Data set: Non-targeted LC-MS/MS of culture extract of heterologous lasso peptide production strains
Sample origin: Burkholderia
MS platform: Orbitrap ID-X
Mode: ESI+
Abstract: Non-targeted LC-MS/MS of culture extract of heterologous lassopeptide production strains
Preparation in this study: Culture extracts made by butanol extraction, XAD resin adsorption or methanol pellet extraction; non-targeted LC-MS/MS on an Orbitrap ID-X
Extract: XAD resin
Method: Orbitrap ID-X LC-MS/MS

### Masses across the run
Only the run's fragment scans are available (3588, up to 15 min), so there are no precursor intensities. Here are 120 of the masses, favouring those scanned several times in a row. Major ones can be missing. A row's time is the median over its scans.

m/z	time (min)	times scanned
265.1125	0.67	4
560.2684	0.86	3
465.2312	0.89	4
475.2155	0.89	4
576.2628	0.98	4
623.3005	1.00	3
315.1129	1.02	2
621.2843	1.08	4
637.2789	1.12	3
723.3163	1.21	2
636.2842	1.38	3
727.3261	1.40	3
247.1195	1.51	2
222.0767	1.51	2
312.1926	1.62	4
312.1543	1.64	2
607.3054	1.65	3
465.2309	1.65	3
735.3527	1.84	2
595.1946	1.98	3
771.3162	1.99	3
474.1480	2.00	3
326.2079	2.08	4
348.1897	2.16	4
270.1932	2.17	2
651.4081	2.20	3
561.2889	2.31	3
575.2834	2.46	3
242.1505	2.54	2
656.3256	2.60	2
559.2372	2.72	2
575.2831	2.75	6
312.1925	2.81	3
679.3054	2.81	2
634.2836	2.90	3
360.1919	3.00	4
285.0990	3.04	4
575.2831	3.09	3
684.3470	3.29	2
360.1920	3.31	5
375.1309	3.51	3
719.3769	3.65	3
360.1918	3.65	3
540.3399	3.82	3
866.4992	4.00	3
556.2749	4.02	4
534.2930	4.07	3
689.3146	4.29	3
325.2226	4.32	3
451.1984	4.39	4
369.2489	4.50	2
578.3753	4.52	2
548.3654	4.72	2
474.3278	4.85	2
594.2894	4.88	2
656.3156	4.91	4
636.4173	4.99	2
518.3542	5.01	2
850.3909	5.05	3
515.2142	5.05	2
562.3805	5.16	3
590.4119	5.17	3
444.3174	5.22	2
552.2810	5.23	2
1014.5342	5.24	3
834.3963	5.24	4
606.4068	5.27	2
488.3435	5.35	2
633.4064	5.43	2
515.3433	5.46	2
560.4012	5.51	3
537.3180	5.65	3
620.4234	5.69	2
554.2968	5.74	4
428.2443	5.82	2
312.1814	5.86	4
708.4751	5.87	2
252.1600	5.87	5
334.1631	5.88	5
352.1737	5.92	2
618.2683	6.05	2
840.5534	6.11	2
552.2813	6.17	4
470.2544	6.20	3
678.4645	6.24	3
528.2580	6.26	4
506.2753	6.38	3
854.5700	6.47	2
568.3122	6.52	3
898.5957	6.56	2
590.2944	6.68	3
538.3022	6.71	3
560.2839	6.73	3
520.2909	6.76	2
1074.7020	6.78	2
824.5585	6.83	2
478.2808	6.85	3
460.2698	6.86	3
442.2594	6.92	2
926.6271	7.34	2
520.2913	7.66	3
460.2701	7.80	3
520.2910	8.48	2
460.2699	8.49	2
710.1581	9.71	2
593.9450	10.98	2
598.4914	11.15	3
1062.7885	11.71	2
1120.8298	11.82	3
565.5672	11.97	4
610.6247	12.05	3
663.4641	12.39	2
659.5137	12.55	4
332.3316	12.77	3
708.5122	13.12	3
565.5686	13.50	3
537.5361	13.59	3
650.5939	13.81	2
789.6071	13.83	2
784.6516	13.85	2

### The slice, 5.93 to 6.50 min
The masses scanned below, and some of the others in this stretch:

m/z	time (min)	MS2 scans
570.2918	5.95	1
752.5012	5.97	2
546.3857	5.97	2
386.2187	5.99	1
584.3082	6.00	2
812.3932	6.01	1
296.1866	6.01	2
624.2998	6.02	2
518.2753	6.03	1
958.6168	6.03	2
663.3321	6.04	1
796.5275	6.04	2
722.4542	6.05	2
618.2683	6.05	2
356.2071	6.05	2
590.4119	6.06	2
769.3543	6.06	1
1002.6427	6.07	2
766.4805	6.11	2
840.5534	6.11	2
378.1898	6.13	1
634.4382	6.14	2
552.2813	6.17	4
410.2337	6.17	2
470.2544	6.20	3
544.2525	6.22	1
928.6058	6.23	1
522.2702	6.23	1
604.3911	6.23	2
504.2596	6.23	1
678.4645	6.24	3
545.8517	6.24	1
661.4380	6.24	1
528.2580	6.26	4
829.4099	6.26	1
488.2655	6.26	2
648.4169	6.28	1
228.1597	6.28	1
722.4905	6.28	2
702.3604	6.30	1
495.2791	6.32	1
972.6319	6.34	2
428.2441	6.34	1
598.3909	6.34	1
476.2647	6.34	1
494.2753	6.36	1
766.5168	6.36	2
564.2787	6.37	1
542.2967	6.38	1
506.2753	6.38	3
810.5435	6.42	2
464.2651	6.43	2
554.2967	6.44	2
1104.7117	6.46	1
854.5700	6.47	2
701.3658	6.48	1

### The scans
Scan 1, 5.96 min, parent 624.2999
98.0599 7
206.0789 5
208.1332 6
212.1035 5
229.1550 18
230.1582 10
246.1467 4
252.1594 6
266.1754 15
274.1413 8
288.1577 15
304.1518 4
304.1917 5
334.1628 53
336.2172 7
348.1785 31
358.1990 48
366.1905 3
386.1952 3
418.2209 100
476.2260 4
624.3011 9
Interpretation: Composition C29H47NNaO12+; not identified further. Another ion of the same compound would help confirm this. Confidence 0.97.
Peaks: 98.0599 C5H8NO+; 206.0789 C9H13NNaO3+; 208.1332 C12H18NO2+; 252.1594 C14H22NO3+; 266.1754 C15H24NO3+; 274.1413 C14H21NNaO3+; 288.1577 C15H23NNaO3+; 304.1917 C18H26NO3+; 334.1628 C16H25NNaO5+; 336.2172 C19H30NO4+; 348.1785 C17H27NNaO5+; 358.1990 C19H29NNaO4+; 418.2209 C21H33NNaO6+; 624.3011 C29H47NNaO12+ (precursor)

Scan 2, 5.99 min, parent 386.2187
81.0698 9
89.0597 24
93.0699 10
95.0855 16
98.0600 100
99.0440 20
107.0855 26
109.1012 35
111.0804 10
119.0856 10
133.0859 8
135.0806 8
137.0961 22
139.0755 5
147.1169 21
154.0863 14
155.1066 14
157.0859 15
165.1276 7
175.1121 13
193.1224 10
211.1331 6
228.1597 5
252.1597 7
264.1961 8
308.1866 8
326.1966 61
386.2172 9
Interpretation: Precursor ion composition C19H32NO7+; no structure assigned.
Peaks: 81.0698 C6H9+; 89.0597 C4H9O2+; 93.0699 C7H9+; 95.0855 C7H11+; 98.0600 C5H8NO+; 99.0440 C5H7O2+; 107.0855 C8H11+; 109.1012 C8H13+; 111.0804 C7H11O+; 119.0856 C9H11+; 135.0806 C9H11O+; 137.0961 C9H13O+; 139.0755 C8H11O2+; 147.1169 C11H15+; 154.0863 C8H12NO2+; 155.1066 C9H15O2+; 157.0859 C8H13O3+; 165.1276 C11H17O+; 175.1121 C12H15O+; 193.1224 C12H17O2+; 211.1331 C12H19O3+; 228.1597 C12H22NO3+; 252.1597 C14H22NO3+; 264.1961 C16H26NO2+; 308.1866 C17H26NO4+ (C2H6O3 lost); 326.1966 C17H28NO5+ (C2H4O2 lost); 386.2172 C19H32NO7+ (precursor)

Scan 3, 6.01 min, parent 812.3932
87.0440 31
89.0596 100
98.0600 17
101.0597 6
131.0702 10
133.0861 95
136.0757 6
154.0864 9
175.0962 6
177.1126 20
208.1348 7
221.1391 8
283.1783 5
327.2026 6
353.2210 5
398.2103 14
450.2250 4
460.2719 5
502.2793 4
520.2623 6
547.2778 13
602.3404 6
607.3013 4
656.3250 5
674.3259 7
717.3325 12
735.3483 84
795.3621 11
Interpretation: By mass alone: 154.0864 C8H12NO2+, 136.0757 C8H10NO+, 131.0702 C6H11O3+, 101.0597 C5H9O2+, 98.0600 C5H8NO+, 89.0596 C4H9O2+, 87.0440 C4H7O2+. Commonly read as 89.0596 (polyethylene glycol unit), though other structures fit. No formula scored well. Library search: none.

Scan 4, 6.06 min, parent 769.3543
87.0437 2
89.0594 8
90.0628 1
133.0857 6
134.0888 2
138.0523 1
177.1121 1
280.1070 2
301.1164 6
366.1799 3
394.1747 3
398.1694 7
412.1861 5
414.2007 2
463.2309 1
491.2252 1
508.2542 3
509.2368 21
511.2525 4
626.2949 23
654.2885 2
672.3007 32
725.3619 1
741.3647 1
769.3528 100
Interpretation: Likely formula C39H50N6O9 ([M+Na]+, ion C39H50N6NaO9+). Confidence 0.96. Likely class: Polypeptides.
Peaks: 87.0437 C4H7O2+; 394.1747 C20H25N3NaO4+; 398.1694 C19H25N3NaO5+; 412.1861 C22H26N3O5+; 414.2007 C20H29N3NaO5+; 626.2949 C33H41N5NaO6+; 654.2885 C34H41N5NaO7+; 672.3007 C34H43N5NaO8+ (C5H7NO lost); 769.3528 C39H50N6NaO9+ (precursor)

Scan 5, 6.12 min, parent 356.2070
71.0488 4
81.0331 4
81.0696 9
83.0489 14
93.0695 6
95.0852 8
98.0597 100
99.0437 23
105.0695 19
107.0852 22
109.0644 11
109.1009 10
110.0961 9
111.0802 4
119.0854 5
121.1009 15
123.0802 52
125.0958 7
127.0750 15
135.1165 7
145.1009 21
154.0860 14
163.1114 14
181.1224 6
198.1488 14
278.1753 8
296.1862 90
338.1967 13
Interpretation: Composition C18H30NO6+; not identified further. Confidence 0.93.
Peaks: 71.0488 C4H7O+; 81.0331 C5H5O+; 81.0696 C6H9+; 83.0489 C5H7O+; 93.0695 C7H9+; 95.0852 C7H11+; 98.0597 C5H8NO+; 99.0437 C5H7O2+; 105.0695 C8H9+; 107.0852 C8H11+; 109.0644 C7H9O+; 109.1009 C8H13+; 110.0961 C7H12N+; 111.0802 C7H11O+; 119.0854 C9H11+; 121.1009 C9H13+; 123.0802 C8H11O+; 125.0958 C8H13O+; 127.0750 C7H11O2+; 135.1165 C10H15+; 145.1009 C11H13+; 154.0860 C8H12NO2+; 163.1114 C11H15O+; 181.1224 C11H17O2+; 198.1488 C11H20NO2+; 278.1753 C16H24NO3+ (C2H6O3 lost); 296.1862 C16H26NO4+ (C2H4O2 lost); 338.1967 C18H28NO5+ (H2O lost)

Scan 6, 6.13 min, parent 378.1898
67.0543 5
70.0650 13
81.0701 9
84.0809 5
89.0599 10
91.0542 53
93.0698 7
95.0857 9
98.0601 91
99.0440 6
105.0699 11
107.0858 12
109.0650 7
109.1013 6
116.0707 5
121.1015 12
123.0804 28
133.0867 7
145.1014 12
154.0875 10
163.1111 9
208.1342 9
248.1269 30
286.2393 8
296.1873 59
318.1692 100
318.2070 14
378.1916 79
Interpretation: By mass alone: 145.1014 C11H13+, 123.0804 C8H11O+, 121.1015 C9H13+, 109.1013 C8H13+, 109.0650 C7H9O+, 107.0858 C8H11+, 105.0699 C8H9+, 99.0440 C5H7O2+, 98.0601 C5H8NO+, 95.0857 C7H11+, 93.0698 C7H9+, 91.0542 C7H7+, 89.0599 C4H9O2+, 81.0701 C6H9+, 70.0650 C4H8N+, 67.0543 C5H7+. Commonly read as 91.0542 (benzyl or tropylium), though other structures fit. No formula scored well. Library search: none.

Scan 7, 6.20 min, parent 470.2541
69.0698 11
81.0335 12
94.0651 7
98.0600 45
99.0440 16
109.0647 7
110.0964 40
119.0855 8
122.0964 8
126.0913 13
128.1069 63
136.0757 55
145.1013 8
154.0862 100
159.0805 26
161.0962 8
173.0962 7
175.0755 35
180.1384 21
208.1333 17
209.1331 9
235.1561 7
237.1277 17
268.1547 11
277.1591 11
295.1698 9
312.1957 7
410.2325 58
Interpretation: Composition C27H36NO6+; not identified further. Confidence 0.99.
Peaks: 69.0698 C5H9+; 81.0335 C5H5O+; 94.0651 C6H8N+; 98.0600 C5H8NO+; 99.0440 C5H7O2+; 109.0647 C7H9O+; 110.0964 C7H12N+; 119.0855 C9H11+; 122.0964 C8H12N+; 126.0913 C7H12NO+; 128.1069 C7H14NO+; 136.0757 C8H10NO+; 145.1013 C11H13+; 154.0862 C8H12NO2+; 159.0805 C11H11O+; 161.0962 C11H13O+; 173.0962 C12H13O+; 175.0755 C11H11O2+; 180.1384 C11H18NO+; 208.1333 C12H18NO2+; 209.1331 C16H17+; 237.1277 C17H17O+; 268.1547 C14H22NO4+; 277.1591 C20H21O+; 295.1698 C20H23O2+; 312.1957 C20H26NO2+; 410.2325 C25H32NO4+ (C2H4O2 lost)

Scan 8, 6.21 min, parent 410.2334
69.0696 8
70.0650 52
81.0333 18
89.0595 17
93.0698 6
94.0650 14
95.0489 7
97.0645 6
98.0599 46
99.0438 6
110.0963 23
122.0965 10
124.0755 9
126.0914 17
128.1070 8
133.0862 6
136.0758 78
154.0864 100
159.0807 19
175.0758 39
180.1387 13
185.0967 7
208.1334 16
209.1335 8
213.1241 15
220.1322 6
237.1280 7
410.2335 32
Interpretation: Best ion formula, uncertain: C25H32NO4+. Another ion of the same compound would help confirm this. Confidence 0.70.
Peaks: 69.0696 C5H9+; 70.0650 C4H8N+; 81.0333 C5H5O+; 93.0698 C7H9+; 94.0650 C6H8N+; 95.0489 C6H7O+; 97.0645 C6H9O+; 98.0599 C5H8NO+; 99.0438 C5H7O2+; 110.0963 C7H12N+; 122.0965 C8H12N+; 124.0755 C7H10NO+; 126.0914 C7H12NO+; 128.1070 C7H14NO+; 136.0758 C8H10NO+; 154.0864 C8H12NO2+; 159.0807 C11H11O+; 175.0758 C11H11O2+; 180.1387 C11H18NO+; 185.0967 C13H13O+; 208.1334 C12H18NO2+; 209.1335 C16H17+; 237.1280 C17H17O+; 410.2335 C25H32NO4+ (precursor)

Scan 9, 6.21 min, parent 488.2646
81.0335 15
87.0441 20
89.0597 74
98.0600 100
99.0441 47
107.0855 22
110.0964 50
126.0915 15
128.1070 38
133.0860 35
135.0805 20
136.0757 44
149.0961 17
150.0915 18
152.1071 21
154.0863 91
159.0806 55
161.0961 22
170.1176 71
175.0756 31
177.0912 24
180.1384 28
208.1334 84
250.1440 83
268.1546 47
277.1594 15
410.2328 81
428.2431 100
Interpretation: Composition C27H38NO7+; not identified further. Confidence 1.00.
Peaks: 81.0335 C5H5O+; 87.0441 C4H7O2+; 98.0600 C5H8NO+; 99.0441 C5H7O2+; 107.0855 C8H11+; 110.0964 C7H12N+; 126.0915 C7H12NO+; 128.1070 C7H14NO+; 135.0805 C9H11O+; 136.0757 C8H10NO+; 149.0961 C10H13O+; 150.0915 C9H12NO+; 152.1071 C9H14NO+; 154.0863 C8H12NO2+; 159.0806 C11H11O+; 161.0961 C11H13O+; 170.1176 C9H16NO2+; 175.0756 C11H11O2+; 177.0912 C11H13O2+; 180.1384 C11H18NO+; 208.1334 C12H18NO2+; 250.1440 C14H20NO3+; 268.1546 C14H22NO4+; 277.1594 C20H21O+; 410.2328 C25H32NO4+ (C2H6O3 lost); 428.2431 C25H34NO5+ (C2H4O2 lost)

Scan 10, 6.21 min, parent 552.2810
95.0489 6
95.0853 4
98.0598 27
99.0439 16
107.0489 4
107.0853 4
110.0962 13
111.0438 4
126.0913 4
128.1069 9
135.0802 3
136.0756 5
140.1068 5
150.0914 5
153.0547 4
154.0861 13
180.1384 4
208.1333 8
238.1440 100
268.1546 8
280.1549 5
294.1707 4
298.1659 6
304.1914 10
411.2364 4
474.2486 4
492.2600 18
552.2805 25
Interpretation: Composition C28H42NO10+; not identified further. Confidence 1.00.
Peaks: 95.0489 C6H7O+; 98.0598 C5H8NO+; 99.0439 C5H7O2+; 107.0489 C7H7O+; 110.0962 C7H12N+; 128.1069 C7H14NO+; 136.0756 C8H10NO+; 140.1068 C8H14NO+; 150.0914 C9H12NO+; 154.0861 C8H12NO2+; 180.1384 C11H18NO+; 208.1333 C12H18NO2+; 238.1440 C13H20NO3+; 268.1546 C14H22NO4+; 280.1549 C15H22NO4+; 294.1707 C16H24NO4+; 298.1659 C15H24NO5+; 304.1914 C18H26NO3+; 474.2486 C26H36NO7+ (C2H6O3 lost); 492.2600 C26H38NO8+ (C2H4O2 lost); 552.2805 C28H42NO10+ (precursor)

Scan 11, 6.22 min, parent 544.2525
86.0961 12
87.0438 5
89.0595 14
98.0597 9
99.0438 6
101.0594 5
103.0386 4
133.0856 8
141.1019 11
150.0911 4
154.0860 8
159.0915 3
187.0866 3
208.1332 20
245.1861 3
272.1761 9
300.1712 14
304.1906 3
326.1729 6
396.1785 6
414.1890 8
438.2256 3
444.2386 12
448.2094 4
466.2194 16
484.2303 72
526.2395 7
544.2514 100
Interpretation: Likely formula C27H39NO9 ([M+Na]+, ion C27H39NNaO9+). Confidence 0.98.
Peaks: 86.0961 C5H12N+; 87.0438 C4H7O2+; 89.0595 C4H9O2+; 98.0597 C5H8NO+; 99.0438 C5H7O2+; 101.0594 C5H9O2+; 103.0386 C4H7O3+; 150.0911 C9H12NO+; 154.0860 C8H12NO2+; 208.1332 C12H18NO2+; 300.1712 C19H24O3+•; 304.1906 C18H26NO3+; 326.1729 C18H25NNaO3+; 396.1785 C21H27NNaO5+; 414.1890 C21H29NNaO6+; 438.2256 C24H33NNaO5+; 444.2386 C25H34NO6+; 466.2194 C25H33NNaO6+ (C2H6O3 lost); 484.2303 C25H35NNaO7+ (C2H4O2 lost); 526.2395 C27H37NNaO8+ (H2O lost); 544.2514 C27H39NNaO9+ (precursor)

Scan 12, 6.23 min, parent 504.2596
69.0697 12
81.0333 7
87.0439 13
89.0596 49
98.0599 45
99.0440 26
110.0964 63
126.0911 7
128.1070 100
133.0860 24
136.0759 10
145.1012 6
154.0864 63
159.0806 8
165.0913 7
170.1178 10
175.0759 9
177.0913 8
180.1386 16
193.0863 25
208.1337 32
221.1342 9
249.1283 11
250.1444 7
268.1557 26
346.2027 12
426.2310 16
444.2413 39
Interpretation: Likely formula C27H37NO8 ([M+H]+, ion C27H38NO8+). Confidence 0.84.
Peaks: 69.0697 C5H9+; 81.0333 C5H5O+; 87.0439 C4H7O2+; 98.0599 C5H8NO+; 99.0440 C5H7O2+; 110.0964 C7H12N+; 126.0911 C7H12NO+; 128.1070 C7H14NO+; 136.0759 C8H10NO+; 145.1012 C11H13+; 154.0864 C8H12NO2+; 159.0806 C11H11O+; 165.0913 C10H13O2+; 170.1178 C9H16NO2+; 175.0759 C11H11O2+; 177.0913 C11H13O2+; 180.1386 C11H18NO+; 193.0863 C11H13O3+; 208.1337 C12H18NO2+; 249.1283 C18H17O+; 250.1444 C14H20NO3+

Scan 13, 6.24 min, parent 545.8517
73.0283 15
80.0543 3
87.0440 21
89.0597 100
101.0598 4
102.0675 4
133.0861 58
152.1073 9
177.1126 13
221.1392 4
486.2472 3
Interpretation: By mass alone: 152.1073 C9H14NO+, 89.0597 C4H9O2+, 87.0440 C4H7O2+, 73.0283 C3H5O2+. Commonly read as 89.0597 (polyethylene glycol unit), though other structures fit. No formula scored well. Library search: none.

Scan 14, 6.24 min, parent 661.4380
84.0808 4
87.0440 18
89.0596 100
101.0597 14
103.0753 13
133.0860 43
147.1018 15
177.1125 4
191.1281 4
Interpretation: Composition C31H65O14+; not identified further. Another ion of the same compound would help confirm this. Confidence 0.92.
Peaks: 87.0440 C4H7O2+; 89.0596 C4H9O2+; 101.0597 C5H9O2+; 103.0753 C5H11O2+; 147.1018 C7H15O3+; 177.1125 C8H17O4+; 191.1281 C9H19O4+

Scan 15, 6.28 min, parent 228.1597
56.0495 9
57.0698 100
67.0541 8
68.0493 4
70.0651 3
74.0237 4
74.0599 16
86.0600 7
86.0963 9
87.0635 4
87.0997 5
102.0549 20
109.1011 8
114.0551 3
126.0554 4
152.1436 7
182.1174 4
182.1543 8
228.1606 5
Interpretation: Composition C12H22NO3+; not identified further. Confidence 1.00. Likely class: Carboxylic acids and derivatives.
Peaks: 56.0495 C3H6N+; 57.0698 C4H9+; 67.0541 C5H7+; 68.0493 C4H6N+; 74.0237 C2H4NO2+; 74.0599 C3H8NO+; 86.0600 C4H8NO+; 86.0963 C5H12N+; 102.0549 C4H8NO2+; 109.1011 C8H13+; 152.1436 C10H18N+ (C2H4O3 lost); 182.1174 C10H16NO2+ (C2H6O lost); 182.1543 C11H20NO+ (CH2O2 lost); 228.1606 C12H22NO3+ (precursor)

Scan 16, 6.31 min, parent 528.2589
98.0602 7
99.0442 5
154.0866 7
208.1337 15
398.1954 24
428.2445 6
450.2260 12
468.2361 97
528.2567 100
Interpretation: Likely formula C27H39NO8 ([M+Na]+, ion C27H39NNaO8+). Confidence 1.00. Likely class: Fatty Acyls.
Candidates for C27H39NO8 [M+Na]+, with the chance of each: 14% CC(=O)OC(C)C=CC(=O)NC1CC(C)C(CC=C(C)C=CC2OC(C)(O)CC3(CO3)C2=O)OC1C (in silico); 5% CC(=O)OC(C)C=CC(=O)NC1CC(C)C(CC=C(C)C=CC2OC(CC=O)CC3(CO3)O2)OC1C; 3% CC(=O)OC(C)C=CC(=O)NC1CC(C)C(CC=C(C)C=CC2OC(C)=C(O)C3(CO3)C2O)OC1C (in silico); 78% something else
Peaks: 98.0602 C5H8NO+; 99.0442 C5H7O2+; 154.0866 C8H12NO2+; 208.1337 C12H18NO2+; 398.1954 C23H28NO5+; 428.2445 C25H34NO5+; 450.2260 C25H33NNaO5+ (C2H6O3 lost); 468.2361 C25H35NNaO6+ (C2H4O2 lost); 528.2567 C27H39NNaO8+ (precursor)

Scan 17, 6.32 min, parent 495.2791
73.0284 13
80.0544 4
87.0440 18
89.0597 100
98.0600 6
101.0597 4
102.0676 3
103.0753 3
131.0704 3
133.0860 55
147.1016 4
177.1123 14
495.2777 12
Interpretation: Best ion formula, uncertain: C26H40NO8+. The selected precursor is its M+1 isotope peak. Confidence 0.87.

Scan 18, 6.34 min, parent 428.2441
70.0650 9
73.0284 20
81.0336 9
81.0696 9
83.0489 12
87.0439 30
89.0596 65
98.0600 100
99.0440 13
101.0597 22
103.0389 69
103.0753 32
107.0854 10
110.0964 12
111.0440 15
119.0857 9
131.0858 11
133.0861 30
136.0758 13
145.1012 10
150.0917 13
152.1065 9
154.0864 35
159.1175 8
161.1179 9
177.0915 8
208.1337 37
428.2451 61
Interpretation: Best ion formula, uncertain: C25H34NO5+. Confidence 0.52.
Peaks: 70.0650 C4H8N+; 73.0284 C3H5O2+; 81.0336 C5H5O+; 81.0696 C6H9+; 83.0489 C5H7O+; 87.0439 C4H7O2+; 98.0600 C5H8NO+; 99.0440 C5H7O2+; 101.0597 C5H9O2+; 103.0389 C4H7O3+; 103.0753 C5H11O2+; 107.0854 C8H11+; 110.0964 C7H12N+; 111.0440 C6H7O2+; 119.0857 C9H11+; 131.0858 C10H11+; 136.0758 C8H10NO+; 145.1012 C11H13+; 150.0917 C9H12NO+; 152.1065 C9H14NO+; 154.0864 C8H12NO2+; 159.1175 C12H15+; 161.1179 C8H17O3+; 177.0915 C11H13O2+; 208.1337 C12H18NO2+; 428.2451 C25H34NO5+ (precursor)

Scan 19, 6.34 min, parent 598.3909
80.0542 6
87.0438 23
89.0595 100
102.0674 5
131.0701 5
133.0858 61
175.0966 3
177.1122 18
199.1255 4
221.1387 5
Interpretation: By mass alone: 89.0595 C4H9O2+, 87.0438 C4H7O2+. Commonly read as 89.0595 (polyethylene glycol unit), though other structures fit. No formula scored well. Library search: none.

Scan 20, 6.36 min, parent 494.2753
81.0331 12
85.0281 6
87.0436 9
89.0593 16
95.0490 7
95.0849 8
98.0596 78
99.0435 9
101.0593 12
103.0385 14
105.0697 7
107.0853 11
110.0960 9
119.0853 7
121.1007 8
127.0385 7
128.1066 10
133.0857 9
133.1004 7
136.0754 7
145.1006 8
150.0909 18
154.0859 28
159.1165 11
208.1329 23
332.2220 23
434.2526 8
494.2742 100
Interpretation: Composition C26H40NO8+; not identified further. Confidence 0.95.
Peaks: 81.0331 C5H5O+; 85.0281 C4H5O2+; 87.0436 C4H7O2+; 89.0593 C4H9O2+; 95.0490 C6H7O+; 95.0849 C7H11+; 98.0596 C5H8NO+; 99.0435 C5H7O2+; 101.0593 C5H9O2+; 103.0385 C4H7O3+; 105.0697 C8H9+; 107.0853 C8H11+; 110.0960 C7H12N+; 119.0853 C9H11+; 121.1007 C9H13+; 127.0385 C6H7O3+; 128.1066 C7H14NO+; 136.0754 C8H10NO+; 145.1006 C11H13+; 150.0909 C9H12NO+; 154.0859 C8H12NO2+; 159.1165 C12H15+; 208.1329 C12H18NO2+; 332.2220 C20H30NO3+; 434.2526 C24H36NO6+ (C2H4O2 lost); 494.2742 C26H40NO8+ (precursor)

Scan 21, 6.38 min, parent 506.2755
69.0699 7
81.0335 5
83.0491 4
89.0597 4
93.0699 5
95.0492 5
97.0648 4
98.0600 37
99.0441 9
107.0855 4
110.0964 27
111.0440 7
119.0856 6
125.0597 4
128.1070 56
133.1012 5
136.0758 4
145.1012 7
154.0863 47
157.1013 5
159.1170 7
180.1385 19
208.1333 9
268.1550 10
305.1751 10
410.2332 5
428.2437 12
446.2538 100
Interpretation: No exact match. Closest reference: a known compound, CC(=O)OC(C)C=CC(=O)NC1CC(C)C(CC=C(C)C=CC2OC(C)(O)CC3(CO3)C2O)OC1C ([M+H-2H2O]+ 472.2694), shifted by +34.0055 (+H2O2). 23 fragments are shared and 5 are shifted. Ion formula C27H40NO8+. The scaffold is a hypothesis.
Peaks: 69.0699 C5H9+; 81.0335 C5H5O+; 93.0699 C7H9+; 95.0492 C6H7O+; 97.0648 C6H9O+; 98.0600 C5H8NO+; 99.0441 C5H7O2+; 110.0964 C7H12N+; 119.0856 C9H11+; 125.0597 C7H9O2+; 128.1070 C7H14NO+; 145.1012 C11H13+; 154.0863 C8H12NO2+; 157.1013 C12H13+; 180.1385 C11H18NO+; 208.1333 C12H18NO2+; 268.1550 C14H22NO4+; 428.2437 C25H34NO5+ (C2H6O3 lost); 446.2538 C25H36NO6+ (C2H4O2 lost)

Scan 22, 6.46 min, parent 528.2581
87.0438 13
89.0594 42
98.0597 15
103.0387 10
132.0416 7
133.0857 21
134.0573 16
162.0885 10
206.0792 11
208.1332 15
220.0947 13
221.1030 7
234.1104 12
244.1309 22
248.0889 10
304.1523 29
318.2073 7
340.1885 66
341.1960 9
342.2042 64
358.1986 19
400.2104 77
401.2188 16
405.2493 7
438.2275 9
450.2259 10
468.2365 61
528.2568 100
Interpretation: Likely formula C27H39NO8 ([M+Na]+, ion C27H39NNaO8+). Confidence 1.00.
Peaks: 87.0438 C4H7O2+; 98.0597 C5H8NO+; 103.0387 C4H7O3+; 132.0416 C6H7NNaO+; 134.0573 C6H9NNaO+; 162.0885 C8H13NNaO+; 206.0792 C9H13NNaO3+; 208.1332 C12H18NO2+; 220.0947 C10H15NNaO3+; 221.1030 C9H17O6+; 234.1104 C11H17NNaO3+; 244.1309 C13H19NNaO2+; 248.0889 C11H15NNaO4+; 304.1523 C15H23NNaO4+; 318.2073 C19H28NO3+; 340.1885 C19H27NNaO3+; 341.1960 C18H29O6+; 342.2042 C19H29NNaO3+; 358.1986 C19H29NNaO4+; 400.2104 C21H31NNaO5+; 438.2275 C26H32NO5+; 450.2259 C25H33NNaO5+ (C2H6O3 lost); 468.2365 C25H35NNaO6+ (C2H4O2 lost); 528.2568 C27H39NNaO8+ (precursor)

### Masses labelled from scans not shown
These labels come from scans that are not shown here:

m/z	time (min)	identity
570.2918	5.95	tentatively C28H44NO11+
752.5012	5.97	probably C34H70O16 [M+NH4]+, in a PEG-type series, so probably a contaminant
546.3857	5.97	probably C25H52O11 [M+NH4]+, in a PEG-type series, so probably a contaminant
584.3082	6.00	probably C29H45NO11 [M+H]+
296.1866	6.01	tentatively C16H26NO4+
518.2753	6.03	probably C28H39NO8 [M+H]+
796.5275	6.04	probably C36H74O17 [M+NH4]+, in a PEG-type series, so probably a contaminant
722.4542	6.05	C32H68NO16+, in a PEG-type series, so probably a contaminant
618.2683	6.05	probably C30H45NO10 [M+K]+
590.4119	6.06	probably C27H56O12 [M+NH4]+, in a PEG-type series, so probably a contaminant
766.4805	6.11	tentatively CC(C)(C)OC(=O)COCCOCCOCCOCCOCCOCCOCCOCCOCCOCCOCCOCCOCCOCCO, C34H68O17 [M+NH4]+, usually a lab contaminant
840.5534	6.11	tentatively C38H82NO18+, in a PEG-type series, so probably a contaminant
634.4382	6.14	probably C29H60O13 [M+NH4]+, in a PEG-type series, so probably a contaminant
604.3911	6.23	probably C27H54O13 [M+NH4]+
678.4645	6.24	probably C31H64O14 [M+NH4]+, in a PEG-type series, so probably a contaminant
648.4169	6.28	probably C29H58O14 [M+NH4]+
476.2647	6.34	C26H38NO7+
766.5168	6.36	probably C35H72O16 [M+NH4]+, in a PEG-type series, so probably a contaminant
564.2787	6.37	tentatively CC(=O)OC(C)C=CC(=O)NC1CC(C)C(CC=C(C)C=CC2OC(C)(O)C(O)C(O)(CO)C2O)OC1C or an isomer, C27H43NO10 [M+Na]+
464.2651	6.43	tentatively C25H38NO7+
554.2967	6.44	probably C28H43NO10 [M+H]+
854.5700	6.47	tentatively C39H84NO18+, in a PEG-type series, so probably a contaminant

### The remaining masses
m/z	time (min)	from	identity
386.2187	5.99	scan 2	C19H32NO7+
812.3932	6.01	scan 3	unassigned
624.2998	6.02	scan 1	probably C29H47NNaO12+
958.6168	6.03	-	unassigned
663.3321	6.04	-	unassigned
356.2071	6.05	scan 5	C18H30NO6+
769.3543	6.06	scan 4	probably C39H50N6O9 [M+Na]+
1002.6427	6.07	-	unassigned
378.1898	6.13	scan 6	unassigned
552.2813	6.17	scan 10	C28H42NO10+
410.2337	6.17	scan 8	tentatively C25H32NO4+
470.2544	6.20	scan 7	C27H36NO6+
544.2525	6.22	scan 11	probably C27H39NO9 [M+Na]+
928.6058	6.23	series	probably an ethoxylated polymer, in a series 44.026 Da apart in neutral mass
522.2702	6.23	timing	probably [M+H]+ of the molecule that gives 544.2525 (C27H39NO9)
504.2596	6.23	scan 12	probably C27H37NO8 [M+H]+
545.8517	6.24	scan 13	unassigned
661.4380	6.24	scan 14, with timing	probably [M+H]+ of the molecule that gives 678.4645 (C31H64O14), in a PEG-type series, so probably a contaminant
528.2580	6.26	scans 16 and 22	probably C27H39NO8 [M+Na]+
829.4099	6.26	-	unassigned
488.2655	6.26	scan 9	C27H38NO7+
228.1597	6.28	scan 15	C12H22NO3+
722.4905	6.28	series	probably an ethoxylated polymer, in a series 44.026 Da apart in neutral mass
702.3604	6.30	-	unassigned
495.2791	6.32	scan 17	perhaps an isotope peak of C26H40NO8+
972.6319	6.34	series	probably an ethoxylated polymer, in a series 44.026 Da apart in neutral mass
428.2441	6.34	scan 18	tentatively C25H34NO5+
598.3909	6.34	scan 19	unassigned
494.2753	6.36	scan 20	C26H40NO8+
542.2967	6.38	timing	probably [M+H]+ of the molecule that gives 564.2787 (C27H43NO10)
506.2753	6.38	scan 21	C27H40NO8+
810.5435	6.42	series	probably an ethoxylated polymer, in a series 44.026 Da apart in neutral mass
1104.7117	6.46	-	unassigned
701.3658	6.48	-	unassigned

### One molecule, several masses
- At 6.22 min, 2 masses probably come from one molecule, C27H39NO9: 544.2525 [M+Na]+ and 522.2702 [M+H]+.
- At 6.24 min, 2 masses probably come from one molecule, C31H64O14, in a PEG-type series, so probably a contaminant: 678.4645 [M+NH4]+ and 661.4380 [M+H]+.
- At 6.37 min, 2 masses probably come from one molecule, tentatively CC(=O)OC(C)C=CC(=O)NC1CC(C)C(CC=C(C)C=CC2OC(C)(O)C(O)C(O)(CO)C2O)OC1C or an isomer (C27H43NO10): 564.2787 [M+Na]+ and 542.2967 [M+H]+.